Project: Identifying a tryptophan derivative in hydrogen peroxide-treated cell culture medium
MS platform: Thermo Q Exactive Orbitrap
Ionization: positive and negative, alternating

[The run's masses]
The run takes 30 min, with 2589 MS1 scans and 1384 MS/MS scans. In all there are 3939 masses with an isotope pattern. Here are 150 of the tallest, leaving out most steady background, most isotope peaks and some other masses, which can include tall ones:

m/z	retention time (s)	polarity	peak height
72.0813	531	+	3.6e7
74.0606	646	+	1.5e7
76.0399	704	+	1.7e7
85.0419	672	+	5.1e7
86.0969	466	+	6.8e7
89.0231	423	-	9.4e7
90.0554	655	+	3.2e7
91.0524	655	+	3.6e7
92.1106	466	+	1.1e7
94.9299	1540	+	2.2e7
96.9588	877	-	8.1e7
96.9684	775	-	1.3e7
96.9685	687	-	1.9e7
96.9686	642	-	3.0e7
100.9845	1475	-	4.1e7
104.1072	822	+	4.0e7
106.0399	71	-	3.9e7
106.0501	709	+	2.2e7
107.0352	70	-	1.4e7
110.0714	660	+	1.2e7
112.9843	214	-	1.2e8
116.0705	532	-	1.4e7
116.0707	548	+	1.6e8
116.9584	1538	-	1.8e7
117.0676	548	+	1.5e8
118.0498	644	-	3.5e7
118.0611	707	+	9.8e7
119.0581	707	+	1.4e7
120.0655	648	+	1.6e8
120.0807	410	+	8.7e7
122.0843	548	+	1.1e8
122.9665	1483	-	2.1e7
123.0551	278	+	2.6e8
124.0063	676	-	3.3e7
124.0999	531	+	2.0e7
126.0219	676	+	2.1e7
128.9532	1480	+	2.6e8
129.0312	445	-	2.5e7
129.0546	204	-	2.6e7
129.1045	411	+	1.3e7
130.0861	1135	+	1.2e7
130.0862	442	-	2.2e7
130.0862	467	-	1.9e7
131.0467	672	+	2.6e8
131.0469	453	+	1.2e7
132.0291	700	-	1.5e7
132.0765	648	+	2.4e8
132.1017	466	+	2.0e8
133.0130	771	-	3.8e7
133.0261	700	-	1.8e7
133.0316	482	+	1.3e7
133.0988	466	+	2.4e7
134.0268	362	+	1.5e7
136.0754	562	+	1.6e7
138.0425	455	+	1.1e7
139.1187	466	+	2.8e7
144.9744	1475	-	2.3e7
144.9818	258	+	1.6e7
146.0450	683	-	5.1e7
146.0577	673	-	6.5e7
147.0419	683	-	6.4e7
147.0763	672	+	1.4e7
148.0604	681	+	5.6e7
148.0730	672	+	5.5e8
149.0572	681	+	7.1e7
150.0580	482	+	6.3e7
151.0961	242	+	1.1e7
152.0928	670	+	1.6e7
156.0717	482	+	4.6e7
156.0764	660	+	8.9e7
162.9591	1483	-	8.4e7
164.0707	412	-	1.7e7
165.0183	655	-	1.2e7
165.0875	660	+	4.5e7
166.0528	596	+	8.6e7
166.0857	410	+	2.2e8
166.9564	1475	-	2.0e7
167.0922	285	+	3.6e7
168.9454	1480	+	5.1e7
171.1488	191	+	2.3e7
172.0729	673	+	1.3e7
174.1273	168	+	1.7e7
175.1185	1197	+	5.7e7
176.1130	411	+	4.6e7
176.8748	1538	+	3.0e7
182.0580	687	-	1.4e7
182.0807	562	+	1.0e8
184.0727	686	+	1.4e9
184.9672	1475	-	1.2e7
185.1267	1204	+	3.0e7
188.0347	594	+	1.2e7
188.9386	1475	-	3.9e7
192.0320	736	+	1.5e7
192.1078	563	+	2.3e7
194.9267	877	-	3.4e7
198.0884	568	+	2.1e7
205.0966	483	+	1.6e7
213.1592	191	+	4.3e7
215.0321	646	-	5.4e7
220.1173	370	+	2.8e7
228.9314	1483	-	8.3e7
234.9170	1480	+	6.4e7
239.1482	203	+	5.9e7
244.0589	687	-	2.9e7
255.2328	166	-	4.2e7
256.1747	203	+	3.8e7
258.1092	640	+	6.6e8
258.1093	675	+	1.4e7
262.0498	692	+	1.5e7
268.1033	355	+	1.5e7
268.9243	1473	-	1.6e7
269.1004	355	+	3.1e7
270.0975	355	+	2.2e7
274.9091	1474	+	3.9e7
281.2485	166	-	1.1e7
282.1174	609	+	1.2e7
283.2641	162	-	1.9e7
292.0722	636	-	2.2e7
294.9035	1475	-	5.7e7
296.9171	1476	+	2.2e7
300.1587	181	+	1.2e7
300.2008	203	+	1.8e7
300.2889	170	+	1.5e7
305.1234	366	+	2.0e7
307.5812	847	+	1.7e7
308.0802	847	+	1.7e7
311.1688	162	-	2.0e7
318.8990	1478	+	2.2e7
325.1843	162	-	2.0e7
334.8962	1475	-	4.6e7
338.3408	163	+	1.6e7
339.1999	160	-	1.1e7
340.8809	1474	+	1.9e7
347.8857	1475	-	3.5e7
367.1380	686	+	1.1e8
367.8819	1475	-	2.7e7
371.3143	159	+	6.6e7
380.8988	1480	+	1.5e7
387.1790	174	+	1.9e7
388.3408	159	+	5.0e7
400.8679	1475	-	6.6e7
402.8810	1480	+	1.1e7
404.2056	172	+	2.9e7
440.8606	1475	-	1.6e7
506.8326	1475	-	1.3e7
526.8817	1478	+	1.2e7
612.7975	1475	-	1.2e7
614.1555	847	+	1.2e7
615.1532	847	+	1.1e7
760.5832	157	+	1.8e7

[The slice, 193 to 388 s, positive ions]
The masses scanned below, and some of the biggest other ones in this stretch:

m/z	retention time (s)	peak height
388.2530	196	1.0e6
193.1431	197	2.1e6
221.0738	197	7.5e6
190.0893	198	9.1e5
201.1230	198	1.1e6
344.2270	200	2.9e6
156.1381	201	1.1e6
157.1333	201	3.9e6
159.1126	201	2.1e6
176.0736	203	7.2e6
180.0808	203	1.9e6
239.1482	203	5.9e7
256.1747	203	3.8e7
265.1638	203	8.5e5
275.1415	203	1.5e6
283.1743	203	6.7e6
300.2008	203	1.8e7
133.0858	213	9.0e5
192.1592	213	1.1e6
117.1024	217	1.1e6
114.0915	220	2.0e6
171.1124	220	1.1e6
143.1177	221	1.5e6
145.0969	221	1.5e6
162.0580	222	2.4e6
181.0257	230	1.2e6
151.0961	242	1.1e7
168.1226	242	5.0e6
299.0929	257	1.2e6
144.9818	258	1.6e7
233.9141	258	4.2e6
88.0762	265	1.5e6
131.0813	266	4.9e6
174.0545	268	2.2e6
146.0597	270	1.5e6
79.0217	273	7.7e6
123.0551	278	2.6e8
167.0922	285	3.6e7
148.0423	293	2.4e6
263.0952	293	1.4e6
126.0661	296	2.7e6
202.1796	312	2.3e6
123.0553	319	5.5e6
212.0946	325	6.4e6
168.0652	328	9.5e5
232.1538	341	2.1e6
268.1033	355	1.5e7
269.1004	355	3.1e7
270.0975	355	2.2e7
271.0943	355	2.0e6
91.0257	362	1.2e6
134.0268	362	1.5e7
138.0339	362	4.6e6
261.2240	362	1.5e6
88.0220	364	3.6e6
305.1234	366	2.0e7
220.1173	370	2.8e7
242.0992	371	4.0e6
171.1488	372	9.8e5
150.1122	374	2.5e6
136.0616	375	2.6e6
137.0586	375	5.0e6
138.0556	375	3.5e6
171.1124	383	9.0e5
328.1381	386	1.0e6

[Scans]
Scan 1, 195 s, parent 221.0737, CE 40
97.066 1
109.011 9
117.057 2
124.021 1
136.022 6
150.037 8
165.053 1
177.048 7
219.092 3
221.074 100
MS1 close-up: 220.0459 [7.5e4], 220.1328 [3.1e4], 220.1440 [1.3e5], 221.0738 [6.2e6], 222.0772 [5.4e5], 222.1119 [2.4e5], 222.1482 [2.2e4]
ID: 2-(4-Morpholinyl)benzothiazole, c1ccc2sc(N3CCOCC3)nc2c1; C11H12N2OS, [M+H]+. No standard was run. Class: Benzothiazoles.
Ranked candidates for C11H12N2OS [M+H]+: 2-(4-Morpholinyl)benzothiazole, c1ccc2sc(N3CCOCC3)nc2c1, p=90%; none of these, p=10%
Peak assignments: m/z 97.066 C6H9O+; m/z 109.011 C6H5S+; m/z 117.057 C8H7N+•; m/z 124.021 C6H6NS+ loss of C5H7NO; m/z 136.022 C7H6NS+ (piece *c1nc2ccccc2s1); m/z 150.037 C8H8NS+ loss of C3H5NO; m/z 177.048 C9H9N2S+ loss of C2H4O; m/z 221.074 precursor

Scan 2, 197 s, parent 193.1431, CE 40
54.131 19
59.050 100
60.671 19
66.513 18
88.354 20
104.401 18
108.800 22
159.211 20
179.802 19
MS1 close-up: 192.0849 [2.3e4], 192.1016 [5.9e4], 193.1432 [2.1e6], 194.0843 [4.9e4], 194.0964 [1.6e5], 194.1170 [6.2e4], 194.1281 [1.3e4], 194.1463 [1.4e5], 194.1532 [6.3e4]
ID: Ion formula C9H21O4+; adduct and structure open. This scan alone may not settle the call. Some main peaks are unassigned, so the spectrum may be mixed.

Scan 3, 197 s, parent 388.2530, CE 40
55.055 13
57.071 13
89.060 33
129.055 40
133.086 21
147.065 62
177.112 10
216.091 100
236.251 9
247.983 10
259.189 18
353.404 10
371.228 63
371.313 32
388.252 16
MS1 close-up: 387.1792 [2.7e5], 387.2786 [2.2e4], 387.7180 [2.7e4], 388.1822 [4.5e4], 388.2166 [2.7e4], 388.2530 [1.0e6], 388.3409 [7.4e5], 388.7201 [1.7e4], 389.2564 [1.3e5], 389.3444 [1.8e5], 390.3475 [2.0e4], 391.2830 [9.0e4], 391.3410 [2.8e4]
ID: Ion formula probably C16H38NO9+.
Peak assignments: m/z 55.055 C4H7+; m/z 57.071 C4H9+; m/z 89.060 C4H9O2+; m/z 129.055 C6H9O3+; m/z 133.086 C6H13O3+; m/z 147.065 C6H11O4+; m/z 177.112 C8H17O4+; m/z 371.228 C16H35O9+ loss of NH3; m/z 388.252 precursor

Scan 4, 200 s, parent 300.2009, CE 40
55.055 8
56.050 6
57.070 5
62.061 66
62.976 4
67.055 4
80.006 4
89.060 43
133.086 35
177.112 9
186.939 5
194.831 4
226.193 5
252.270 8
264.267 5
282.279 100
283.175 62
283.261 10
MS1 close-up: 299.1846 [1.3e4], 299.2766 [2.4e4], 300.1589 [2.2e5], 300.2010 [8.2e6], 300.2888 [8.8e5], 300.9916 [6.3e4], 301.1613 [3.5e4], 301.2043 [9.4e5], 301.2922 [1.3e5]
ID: Ion formula C12H30NO7+; adduct and structure open.

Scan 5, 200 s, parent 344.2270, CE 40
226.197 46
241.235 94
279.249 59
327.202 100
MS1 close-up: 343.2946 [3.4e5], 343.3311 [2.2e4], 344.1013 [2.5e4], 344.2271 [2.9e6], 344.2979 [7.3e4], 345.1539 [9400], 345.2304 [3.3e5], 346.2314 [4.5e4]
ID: Ion formula probably C14H34NO8+.

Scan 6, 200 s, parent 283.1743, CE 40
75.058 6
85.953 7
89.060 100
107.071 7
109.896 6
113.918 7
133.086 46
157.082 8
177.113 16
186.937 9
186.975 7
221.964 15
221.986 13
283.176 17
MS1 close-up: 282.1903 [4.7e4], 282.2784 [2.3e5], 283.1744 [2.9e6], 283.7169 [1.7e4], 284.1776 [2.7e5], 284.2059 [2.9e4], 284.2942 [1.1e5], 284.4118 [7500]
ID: Likely Hexaethylene glycol, OCCOCCOCCOCCOCCOCCO (C12H26O7, [M+H]+). Class: Organooxygen compounds.
Ranked candidates for C12H26O7 [M+H]+: Hexaethylene glycol, OCCOCCOCCOCCOCCOCCO, p=79%; none of these, p=21%
Peak assignments: m/z 89.060 C4H9O2+ (piece *CCOCCO); m/z 107.071 C4H11O3+ (piece *OCCOCCO); m/z 133.086 C6H13O3+ (piece *CCOCCOCCO); m/z 177.113 C8H17O4+ (piece *CCOCCOCCOCCO); m/z 283.176 precursor

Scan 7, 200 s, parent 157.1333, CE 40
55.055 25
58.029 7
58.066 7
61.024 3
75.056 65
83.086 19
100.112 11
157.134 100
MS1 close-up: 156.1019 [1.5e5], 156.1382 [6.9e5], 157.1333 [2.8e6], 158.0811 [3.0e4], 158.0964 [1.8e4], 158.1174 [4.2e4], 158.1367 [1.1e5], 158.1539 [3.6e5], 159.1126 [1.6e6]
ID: C8H17N2O+; most likely C8H16N2O as [M+H]+. No structure assigned.
Ranked candidates for C8H16N2O [M+H]+: 1-cyclohexyl-3-methylurea, CNC(=O)NC1CCCCC1, p=36%; none of these, p=64%
Peak assignments: m/z 55.055 C4H7+; m/z 58.029 C2H4NO+ loss of C6H13N; m/z 58.066 C3H8N+ loss of C5H9NO; m/z 75.056 C2H7N2O+ loss of C6H10; m/z 83.086 C6H11+ loss of C2H6N2O; m/z 100.112 C6H14N+ loss of C2H3NO; m/z 157.134 precursor

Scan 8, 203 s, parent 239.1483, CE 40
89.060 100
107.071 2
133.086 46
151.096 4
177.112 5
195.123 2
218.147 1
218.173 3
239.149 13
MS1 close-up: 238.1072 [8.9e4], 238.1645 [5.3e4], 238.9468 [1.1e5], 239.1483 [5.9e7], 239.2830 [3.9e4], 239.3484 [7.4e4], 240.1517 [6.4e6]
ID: Ion formula C10H23O6+; adduct and structure open.
Peak assignments: m/z 89.060 C4H9O2+; m/z 133.086 C6H13O3+; m/z 177.112 C8H17O4+ loss of C2H6O2; m/z 239.149 precursor

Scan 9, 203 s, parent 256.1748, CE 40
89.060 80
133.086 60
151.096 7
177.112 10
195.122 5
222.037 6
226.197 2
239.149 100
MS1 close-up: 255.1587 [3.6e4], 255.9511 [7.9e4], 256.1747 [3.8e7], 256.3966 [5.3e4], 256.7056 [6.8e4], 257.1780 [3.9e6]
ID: pentaethylene glycol, OCCOCCOCCOCCOCCO; C10H22O6, [M+NH4]+. No standard was run. Class: Organooxygen compounds.
Ranked candidates for C10H22O6 [M+NH4]+: pentaethylene glycol, OCCOCCOCCOCCOCCO, p=91%; none of these, p=9%
Peak assignments: m/z 89.060 C4H9O2+ (piece *CCOCCO); m/z 133.086 C6H13O3+ (piece *CCOCCOCCO); m/z 151.096 C6H15O4+ (piece *OCCOCCOCCO); m/z 177.112 C8H17O4+ (piece *CCOCCOCCOCCO); m/z 239.149 C10H23O6+ loss of NH3

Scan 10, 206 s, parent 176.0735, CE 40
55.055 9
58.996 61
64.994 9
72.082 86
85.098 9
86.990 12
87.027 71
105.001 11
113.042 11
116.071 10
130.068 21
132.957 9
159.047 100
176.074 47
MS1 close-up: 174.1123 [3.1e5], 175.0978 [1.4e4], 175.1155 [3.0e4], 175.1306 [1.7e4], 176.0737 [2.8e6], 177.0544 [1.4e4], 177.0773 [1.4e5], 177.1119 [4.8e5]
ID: C7H14NO2S+; most likely C7H13NO2S as [M+H]+. No structure assigned. Class: Carboxylic acids and derivatives.
Ranked candidates for C7H13NO2S [M+H]+: 2-propyl-1,3-thiazolidine-4-carboxylic acid, CCCC1NC(C(=O)O)CS1, p=42%; 2-propan-2-yl-1,3-thiazolidine-4-carboxylic acid, CC(C)C1NC(C(=O)O)CS1, p=15%; none of these, p=43%
Peak assignments: m/z 55.055 C4H7+; m/z 58.996 C2H3S+; m/z 72.082 C4H10N+; m/z 86.990 C3H3OS+ loss of C4H11NO; m/z 87.027 C4H7S+ loss of C3H7NO2; m/z 105.001 C3H5O2S+ loss of C4H9N; m/z 113.042 C6H9S+ loss of CH5NO2; m/z 116.071 C5H10NO2+ loss of C2H4S; m/z 130.068 C6H12NS+ loss of CH2O2; m/z 159.047 C7H11O2S+ loss of NH3; m/z 176.074 precursor

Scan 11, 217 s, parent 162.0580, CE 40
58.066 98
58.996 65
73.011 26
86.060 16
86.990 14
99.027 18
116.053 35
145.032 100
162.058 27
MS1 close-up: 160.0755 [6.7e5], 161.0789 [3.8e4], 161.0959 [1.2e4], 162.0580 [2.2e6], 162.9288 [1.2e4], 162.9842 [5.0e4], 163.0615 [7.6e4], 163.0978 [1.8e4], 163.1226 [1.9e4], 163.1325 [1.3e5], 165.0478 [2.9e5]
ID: C6H12NO2S+; most likely C6H11NO2S as [M+H]+. No structure assigned. Class: Carboxylic acids and derivatives.
Ranked candidates for C6H11NO2S [M+H]+: CC1(C)NC(C(=O)O)CS1, p=29%; 2-ethyl-1,3-thiazolidine-4-carboxylic acid, CCC1NC(C(=O)O)CS1, p=24%; 6-methylthiomorpholine-3-carboxylic acid, CC1CNC(C(=O)O)CS1, p=4%; none of these, p=43%
Peak assignments: m/z 58.066 C3H8N+; m/z 58.996 C2H3S+; m/z 73.011 C3H5S+ loss of C3H7NO2; m/z 86.060 C4H8NO+ loss of C2H4OS; m/z 86.990 C3H3OS+ loss of C3H9NO; m/z 99.027 C5H7S+ loss of CH5NO2; m/z 116.053 C5H10NS+ loss of CH2O2; m/z 145.032 C6H9O2S+ loss of NH3; m/z 162.058 precursor

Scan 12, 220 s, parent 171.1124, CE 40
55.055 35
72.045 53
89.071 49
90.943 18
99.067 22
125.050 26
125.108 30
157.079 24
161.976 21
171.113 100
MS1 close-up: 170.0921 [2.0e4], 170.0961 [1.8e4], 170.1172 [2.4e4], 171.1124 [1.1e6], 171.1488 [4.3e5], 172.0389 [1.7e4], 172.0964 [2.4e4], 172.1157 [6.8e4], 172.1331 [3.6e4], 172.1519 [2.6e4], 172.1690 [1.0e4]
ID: Ion formula C8H15N2O2+; adduct and structure open.
Peak assignments: m/z 55.055 C4H7+; m/z 72.045 C3H6NO+ loss of C5H9NO; m/z 89.071 C3H9N2O+ loss of C5H6O; m/z 125.108 C7H13N2+ loss of CH2O2; m/z 171.113 precursor

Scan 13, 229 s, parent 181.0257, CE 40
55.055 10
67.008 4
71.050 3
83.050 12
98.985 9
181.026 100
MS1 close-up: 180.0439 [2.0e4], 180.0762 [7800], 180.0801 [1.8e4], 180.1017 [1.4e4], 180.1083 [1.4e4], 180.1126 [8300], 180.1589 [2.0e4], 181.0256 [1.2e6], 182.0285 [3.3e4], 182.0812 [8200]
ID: Ion formula C5H10O5P+; adduct and structure open.
Ranked candidates for C5H9O5P [M+H]+: O=P12OCC(CO)(CO1)CO2, p=31%; O=P1(O)OCC2(COC2)CO1 (in silico), p=6%; none of these, p=63%
Peak assignments: m/z 55.055 C4H7+; m/z 71.050 C4H7O+; m/z 83.050 C5H7O+ loss of H3PO4; m/z 98.985 H4O4P+ loss of C5H6O; m/z 181.026 precursor

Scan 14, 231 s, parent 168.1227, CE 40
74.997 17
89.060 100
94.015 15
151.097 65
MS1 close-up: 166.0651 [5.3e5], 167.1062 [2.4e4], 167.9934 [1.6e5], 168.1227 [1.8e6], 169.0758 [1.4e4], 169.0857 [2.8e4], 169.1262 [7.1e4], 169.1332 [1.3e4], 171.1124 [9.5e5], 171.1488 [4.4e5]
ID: Ion formula C6H18NO4+; adduct and structure open.
Ranked candidates for C6H14O4 [M+NH4]+: Triethylene glycol, OCCOCCOCCO, p=39%; none of these, p=61%
Peak assignments: m/z 89.060 C4H9O2+; m/z 151.097 C6H15O4+ loss of NH3

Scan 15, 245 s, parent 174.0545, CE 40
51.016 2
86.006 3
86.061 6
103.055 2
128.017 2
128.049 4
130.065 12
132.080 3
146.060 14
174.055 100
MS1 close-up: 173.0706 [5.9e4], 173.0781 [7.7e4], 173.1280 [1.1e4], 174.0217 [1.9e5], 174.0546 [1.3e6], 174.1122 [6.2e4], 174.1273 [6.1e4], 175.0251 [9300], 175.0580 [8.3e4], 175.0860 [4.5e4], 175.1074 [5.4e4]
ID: C10H8NO2+; most likely C10H7NO2 as [M+H]+. No structure assigned.
Ranked candidates for C10H7NO2 [M+H]+: Quinoline-3-carboxylic acid, O=C(O)c1cnc2ccccc2c1, p=23%; none of these, p=77%
Peak assignments: m/z 103.055 C8H7+ loss of C2HNO2; m/z 128.049 C9H6N+ loss of CH2O2; m/z 130.065 C9H8N+ loss of CO2; m/z 146.060 C9H8NO+ loss of CO; m/z 174.055 precursor

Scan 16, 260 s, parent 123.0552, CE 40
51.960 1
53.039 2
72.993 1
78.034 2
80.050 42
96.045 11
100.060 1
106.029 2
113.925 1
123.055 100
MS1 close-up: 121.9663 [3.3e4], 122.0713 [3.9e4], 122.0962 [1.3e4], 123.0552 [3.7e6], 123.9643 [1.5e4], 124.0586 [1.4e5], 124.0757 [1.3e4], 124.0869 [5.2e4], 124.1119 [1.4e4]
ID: Level 2: Nicotinamide | C6H6N2O | [M+H]+ | NC(=O)c1cccnc1 Ambiguous: Isonicotinamide (NC(=O)c1ccncc1) fits too. Class: Organoheterocyclic compounds > Pyridines and derivatives.
Peak assignments: m/z 53.039 C4H5+ loss of C2H2N2O; m/z 78.034 C5H4N+ loss of CH3NO; m/z 80.050 C5H6N+ loss of HNCO; m/z 96.045 C5H6NO+ loss of HCN; m/z 106.029 C6H4NO+ loss of NH3; m/z 123.055 precursor

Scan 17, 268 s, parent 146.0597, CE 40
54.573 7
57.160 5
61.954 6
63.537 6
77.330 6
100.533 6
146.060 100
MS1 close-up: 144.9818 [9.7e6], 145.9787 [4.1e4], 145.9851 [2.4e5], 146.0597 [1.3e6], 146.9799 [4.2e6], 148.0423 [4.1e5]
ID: This mass peaks at the same time as that of scan 15, whose fragments include this mass, so it may be a piece broken off in the ion source. Without that clue: Ion formula C9H8NO+; adduct and structure open. May be an in-source fragment.

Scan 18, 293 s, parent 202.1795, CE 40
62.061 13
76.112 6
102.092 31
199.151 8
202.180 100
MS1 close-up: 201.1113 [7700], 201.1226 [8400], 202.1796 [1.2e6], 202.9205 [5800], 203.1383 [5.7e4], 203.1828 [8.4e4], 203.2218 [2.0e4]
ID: Ion formula C11H24NO2+; adduct and structure open.
Peak assignments: m/z 62.061 C2H8NO+; m/z 102.092 C5H12NO+; m/z 202.180 precursor

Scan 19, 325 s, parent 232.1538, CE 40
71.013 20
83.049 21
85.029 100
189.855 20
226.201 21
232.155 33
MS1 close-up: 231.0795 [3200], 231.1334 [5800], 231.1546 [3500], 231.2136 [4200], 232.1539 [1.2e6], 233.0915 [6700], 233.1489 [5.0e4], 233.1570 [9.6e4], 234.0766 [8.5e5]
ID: Ion formula C11H22NO4+; adduct and structure open.
Peak assignments: m/z 71.013 C3H3O2+; m/z 83.049 C5H7O+; m/z 85.029 C4H5O2+; m/z 232.155 precursor

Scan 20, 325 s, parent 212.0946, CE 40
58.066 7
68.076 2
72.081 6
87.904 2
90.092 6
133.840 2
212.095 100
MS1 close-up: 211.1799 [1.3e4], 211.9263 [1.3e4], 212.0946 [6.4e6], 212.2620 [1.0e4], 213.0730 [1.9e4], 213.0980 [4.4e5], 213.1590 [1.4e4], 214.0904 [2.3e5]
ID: Ion formula C7H18NO4S+; adduct and structure open. Class: Organic sulfonic acids and derivatives.
Ranked candidates for C7H17NO4S [M+H]+: C[N+](C)(CCO)CCCS(=O)(=O)[O-], p=27%; none of these, p=73%
Peak assignments: m/z 58.066 C3H8N+; m/z 72.081 C4H10N+; m/z 90.092 C4H12NO+; m/z 212.095 precursor

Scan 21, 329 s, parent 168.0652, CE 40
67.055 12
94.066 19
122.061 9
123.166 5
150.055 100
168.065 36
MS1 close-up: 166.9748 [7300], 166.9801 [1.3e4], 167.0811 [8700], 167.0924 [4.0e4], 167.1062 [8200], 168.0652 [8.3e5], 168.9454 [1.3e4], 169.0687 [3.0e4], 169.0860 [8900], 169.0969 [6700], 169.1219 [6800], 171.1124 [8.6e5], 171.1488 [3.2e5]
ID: C8H10NO3+; most likely C8H9NO3 as [M+H]+. No structure assigned. Class: Pyridines and derivatives.
Ranked candidates for C8H9NO3 [M+H]+: Pyridoxal, Cc1ncc(CO)c(C=O)c1O, p=15%; none of these, p=85%
Peak assignments: m/z 67.055 C5H7+; m/z 94.066 C6H8N+ loss of C2H2O3; m/z 122.061 C7H8NO+ loss of CH2O2; m/z 150.055 C8H8NO2+ loss of H2O; m/z 168.065 precursor

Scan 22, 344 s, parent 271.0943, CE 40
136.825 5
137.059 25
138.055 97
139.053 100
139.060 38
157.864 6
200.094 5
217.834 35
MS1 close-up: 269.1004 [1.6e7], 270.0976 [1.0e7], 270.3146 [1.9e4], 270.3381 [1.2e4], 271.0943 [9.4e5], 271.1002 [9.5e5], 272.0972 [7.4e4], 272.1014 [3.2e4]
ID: Neutral losses: C5H8O4 to 139.053. Formula: undetermined. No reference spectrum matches. The spectrum may be mixed.

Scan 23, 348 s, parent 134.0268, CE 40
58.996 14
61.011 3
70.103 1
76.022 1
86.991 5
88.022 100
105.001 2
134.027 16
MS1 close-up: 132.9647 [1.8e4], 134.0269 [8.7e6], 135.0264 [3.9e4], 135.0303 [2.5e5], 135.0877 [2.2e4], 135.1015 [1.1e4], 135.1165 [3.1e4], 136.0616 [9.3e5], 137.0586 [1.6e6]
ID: C4H7NO2S, seen as [M+H]+. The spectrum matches Thiazolidine-4-carboxylic acid, O=C(O)C1CSCN1 (MSI level 2).
Peak assignments: m/z 58.996 C2H3S+ loss of C2H5NO2; m/z 61.011 C2H5S+ loss of C2H3NO2; m/z 76.022 C2H6NS+ loss of C2H2O2; m/z 86.991 C3H3OS+ loss of CH5NO; m/z 88.022 C3H6NS+ loss of CH2O2; m/z 105.001 C3H5O2S+ loss of CH3N; m/z 134.027 precursor

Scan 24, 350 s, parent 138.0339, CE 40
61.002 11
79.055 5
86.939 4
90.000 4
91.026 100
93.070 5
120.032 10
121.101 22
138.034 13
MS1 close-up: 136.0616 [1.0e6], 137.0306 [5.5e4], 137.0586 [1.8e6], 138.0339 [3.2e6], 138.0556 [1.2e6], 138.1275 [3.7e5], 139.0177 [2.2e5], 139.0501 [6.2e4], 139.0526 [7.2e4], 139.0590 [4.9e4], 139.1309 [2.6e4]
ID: Formula: undetermined. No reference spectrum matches.

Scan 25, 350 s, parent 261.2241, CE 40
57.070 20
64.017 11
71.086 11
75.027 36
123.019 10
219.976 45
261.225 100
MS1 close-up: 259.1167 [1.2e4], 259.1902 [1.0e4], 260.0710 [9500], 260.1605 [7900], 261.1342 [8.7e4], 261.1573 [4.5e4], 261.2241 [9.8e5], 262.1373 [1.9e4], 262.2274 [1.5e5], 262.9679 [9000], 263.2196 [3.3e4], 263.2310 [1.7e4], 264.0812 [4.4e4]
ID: Formula: undetermined. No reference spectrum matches.

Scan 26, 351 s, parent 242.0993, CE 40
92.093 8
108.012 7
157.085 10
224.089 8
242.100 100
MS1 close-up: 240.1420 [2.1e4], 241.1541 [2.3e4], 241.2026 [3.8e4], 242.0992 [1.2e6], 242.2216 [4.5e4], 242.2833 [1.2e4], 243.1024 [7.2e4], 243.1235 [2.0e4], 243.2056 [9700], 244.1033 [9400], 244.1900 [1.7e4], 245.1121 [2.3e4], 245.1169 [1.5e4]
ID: Ion formula C9H17NNaO5+; adduct and structure open. This ion alone may not settle the call.
Peak assignments: m/z 157.085 C6H14NaO3+ loss of C3H3NO2; m/z 224.089 C9H15NNaO4+ loss of H2O; m/z 242.100 precursor

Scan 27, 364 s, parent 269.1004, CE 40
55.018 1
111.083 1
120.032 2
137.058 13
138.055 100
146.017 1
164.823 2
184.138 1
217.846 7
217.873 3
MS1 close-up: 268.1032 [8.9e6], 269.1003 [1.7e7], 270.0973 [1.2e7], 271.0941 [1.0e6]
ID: Neutral losses: C5H8O4 to 137.058. Formula: undetermined. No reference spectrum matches.

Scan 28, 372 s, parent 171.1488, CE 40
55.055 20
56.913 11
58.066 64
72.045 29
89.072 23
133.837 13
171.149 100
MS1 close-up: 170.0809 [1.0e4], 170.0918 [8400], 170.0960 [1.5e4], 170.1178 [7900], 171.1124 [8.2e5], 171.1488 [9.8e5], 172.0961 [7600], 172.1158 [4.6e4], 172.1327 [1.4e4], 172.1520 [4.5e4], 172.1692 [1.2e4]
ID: Ion formula C9H19N2O+; adduct and structure open.
Peak assignments: m/z 55.055 C4H7+; m/z 58.066 C3H8N+; m/z 72.045 C3H6NO+ loss of C6H13N; m/z 89.072 C3H9N2O+ loss of C6H10; m/z 171.149 precursor

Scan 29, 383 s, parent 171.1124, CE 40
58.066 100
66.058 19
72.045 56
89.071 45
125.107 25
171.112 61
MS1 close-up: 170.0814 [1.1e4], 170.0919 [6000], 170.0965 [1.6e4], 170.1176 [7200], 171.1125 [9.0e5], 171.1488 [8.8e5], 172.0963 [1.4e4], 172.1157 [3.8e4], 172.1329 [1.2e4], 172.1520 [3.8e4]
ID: Ion formula C8H15N2O2+; adduct and structure open.
Peak assignments: m/z 58.066 C3H8N+; m/z 72.045 C3H6NO+ loss of C5H9NO; m/z 89.071 C3H9N2O+ loss of C5H6O; m/z 125.107 C7H13N2+ loss of CH2O2; m/z 171.112 precursor

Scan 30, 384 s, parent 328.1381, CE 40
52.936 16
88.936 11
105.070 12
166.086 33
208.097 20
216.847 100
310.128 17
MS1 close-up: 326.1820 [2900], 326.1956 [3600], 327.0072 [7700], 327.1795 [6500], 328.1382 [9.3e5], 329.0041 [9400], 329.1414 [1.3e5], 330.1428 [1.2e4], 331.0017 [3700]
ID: Neutral losses: H2O to 310.128, C6H10O5 to 166.086. Formula: undetermined. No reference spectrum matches.

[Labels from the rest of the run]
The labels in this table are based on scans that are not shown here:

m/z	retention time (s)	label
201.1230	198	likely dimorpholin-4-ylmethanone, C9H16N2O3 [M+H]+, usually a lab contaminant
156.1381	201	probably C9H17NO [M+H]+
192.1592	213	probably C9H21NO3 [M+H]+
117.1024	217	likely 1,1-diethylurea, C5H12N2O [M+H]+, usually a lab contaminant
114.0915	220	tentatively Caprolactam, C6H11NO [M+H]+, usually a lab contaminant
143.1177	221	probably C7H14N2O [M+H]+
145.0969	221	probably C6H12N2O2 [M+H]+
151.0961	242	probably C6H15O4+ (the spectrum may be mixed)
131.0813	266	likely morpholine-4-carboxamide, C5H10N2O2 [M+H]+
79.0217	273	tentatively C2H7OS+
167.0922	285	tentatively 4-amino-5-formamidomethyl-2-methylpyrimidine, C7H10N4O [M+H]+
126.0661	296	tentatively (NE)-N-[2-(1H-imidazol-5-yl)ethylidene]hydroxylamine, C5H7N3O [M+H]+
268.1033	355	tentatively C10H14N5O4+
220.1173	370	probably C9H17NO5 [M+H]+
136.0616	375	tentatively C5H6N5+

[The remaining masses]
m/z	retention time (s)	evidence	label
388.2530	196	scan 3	tentatively C16H38NO9+, in a PEG-type series, so probably a contaminant
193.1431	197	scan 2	probably C9H21O4+ (the spectrum may be mixed)
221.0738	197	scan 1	2-(4-Morpholinyl)benzothiazole, C11H12N2OS [M+H]+, usually a lab contaminant
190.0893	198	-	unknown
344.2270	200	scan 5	tentatively C14H34NO8+, in a PEG-type series, so probably a contaminant
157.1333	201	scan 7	probably C8H16N2O [M+H]+
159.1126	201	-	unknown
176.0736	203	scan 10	probably C7H13NO2S [M+H]+
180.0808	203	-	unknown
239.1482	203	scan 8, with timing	probably [M+H]+ of the molecule that gives 256.1747 (pentaethylene glycol), usually a lab contaminant
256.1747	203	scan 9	pentaethylene glycol, C10H22O6 [M+NH4]+, usually a lab contaminant
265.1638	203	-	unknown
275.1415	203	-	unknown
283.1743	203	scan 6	likely Hexaethylene glycol, C12H26O7 [M+H]+, usually a lab contaminant
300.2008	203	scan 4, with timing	probably [M+NH4]+ of the molecule that gives 283.1743 (likely Hexaethylene glycol), usually a lab contaminant
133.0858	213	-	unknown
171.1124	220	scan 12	C8H15N2O2+
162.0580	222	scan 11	probably C6H11NO2S [M+H]+
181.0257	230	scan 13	C5H10O5P+
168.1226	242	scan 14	C6H18NO4+
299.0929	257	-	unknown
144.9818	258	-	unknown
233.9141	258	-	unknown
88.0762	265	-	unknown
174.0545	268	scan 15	probably C10H7NO2 [M+H]+
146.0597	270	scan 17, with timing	C9H8NO+, probably an in-source fragment of the molecule that gives 174.0545 (C10H7NO2)
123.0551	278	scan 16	putatively Nicotinamide or an isomer, C6H6N2O [M+H]+
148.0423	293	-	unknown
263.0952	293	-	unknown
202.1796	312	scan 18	C11H24NO2+
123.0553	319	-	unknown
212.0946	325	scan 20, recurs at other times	C7H18NO4S+ (perhaps background, or a peak's tail)
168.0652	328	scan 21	probably C8H9NO3 [M+H]+
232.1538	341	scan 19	C11H22NO4+
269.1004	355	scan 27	unknown
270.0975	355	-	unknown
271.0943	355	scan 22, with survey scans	probably an isotope peak of 269.1004
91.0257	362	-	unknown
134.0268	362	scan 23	putatively Thiazolidine-4-carboxylic acid, C4H7NO2S [M+H]+
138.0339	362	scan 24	unknown
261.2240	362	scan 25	unknown
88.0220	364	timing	probably an in-source fragment of the molecule that gives 134.0268 (putatively Thiazolidine-4-carboxylic acid)
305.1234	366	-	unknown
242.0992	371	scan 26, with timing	probably [M+Na]+ of the molecule that gives 220.1173 (C9H17NO5)
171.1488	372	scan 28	C9H19N2O+
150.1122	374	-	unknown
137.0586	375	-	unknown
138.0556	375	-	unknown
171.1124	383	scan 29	C8H15N2O2+
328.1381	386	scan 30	unknown

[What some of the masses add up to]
- At 203 s, 2 masses probably come from one molecule, pentaethylene glycol (C10H22O6), usually a lab contaminant: 256.1747 [M+NH4]+ and 239.1482 [M+H]+.
- At 203 s, 2 masses probably come from one molecule, likely Hexaethylene glycol (C12H26O7), usually a lab contaminant: 283.1743 [M+H]+ and 300.2008 [M+NH4]+.
- At 268 s, 2 masses probably come from one molecule, C10H7NO2: 174.0545 [M+H]+ and 146.0597 fragment.
- At 362 s, 2 masses probably come from one molecule, putatively Thiazolidine-4-carboxylic acid (C4H7NO2S): 134.0268 [M+H]+ and 88.0220 fragment.
- At 370 s, 2 masses probably come from one molecule, C9H17NO5: 220.1173 [M+H]+ and 242.0992 [M+Na]+.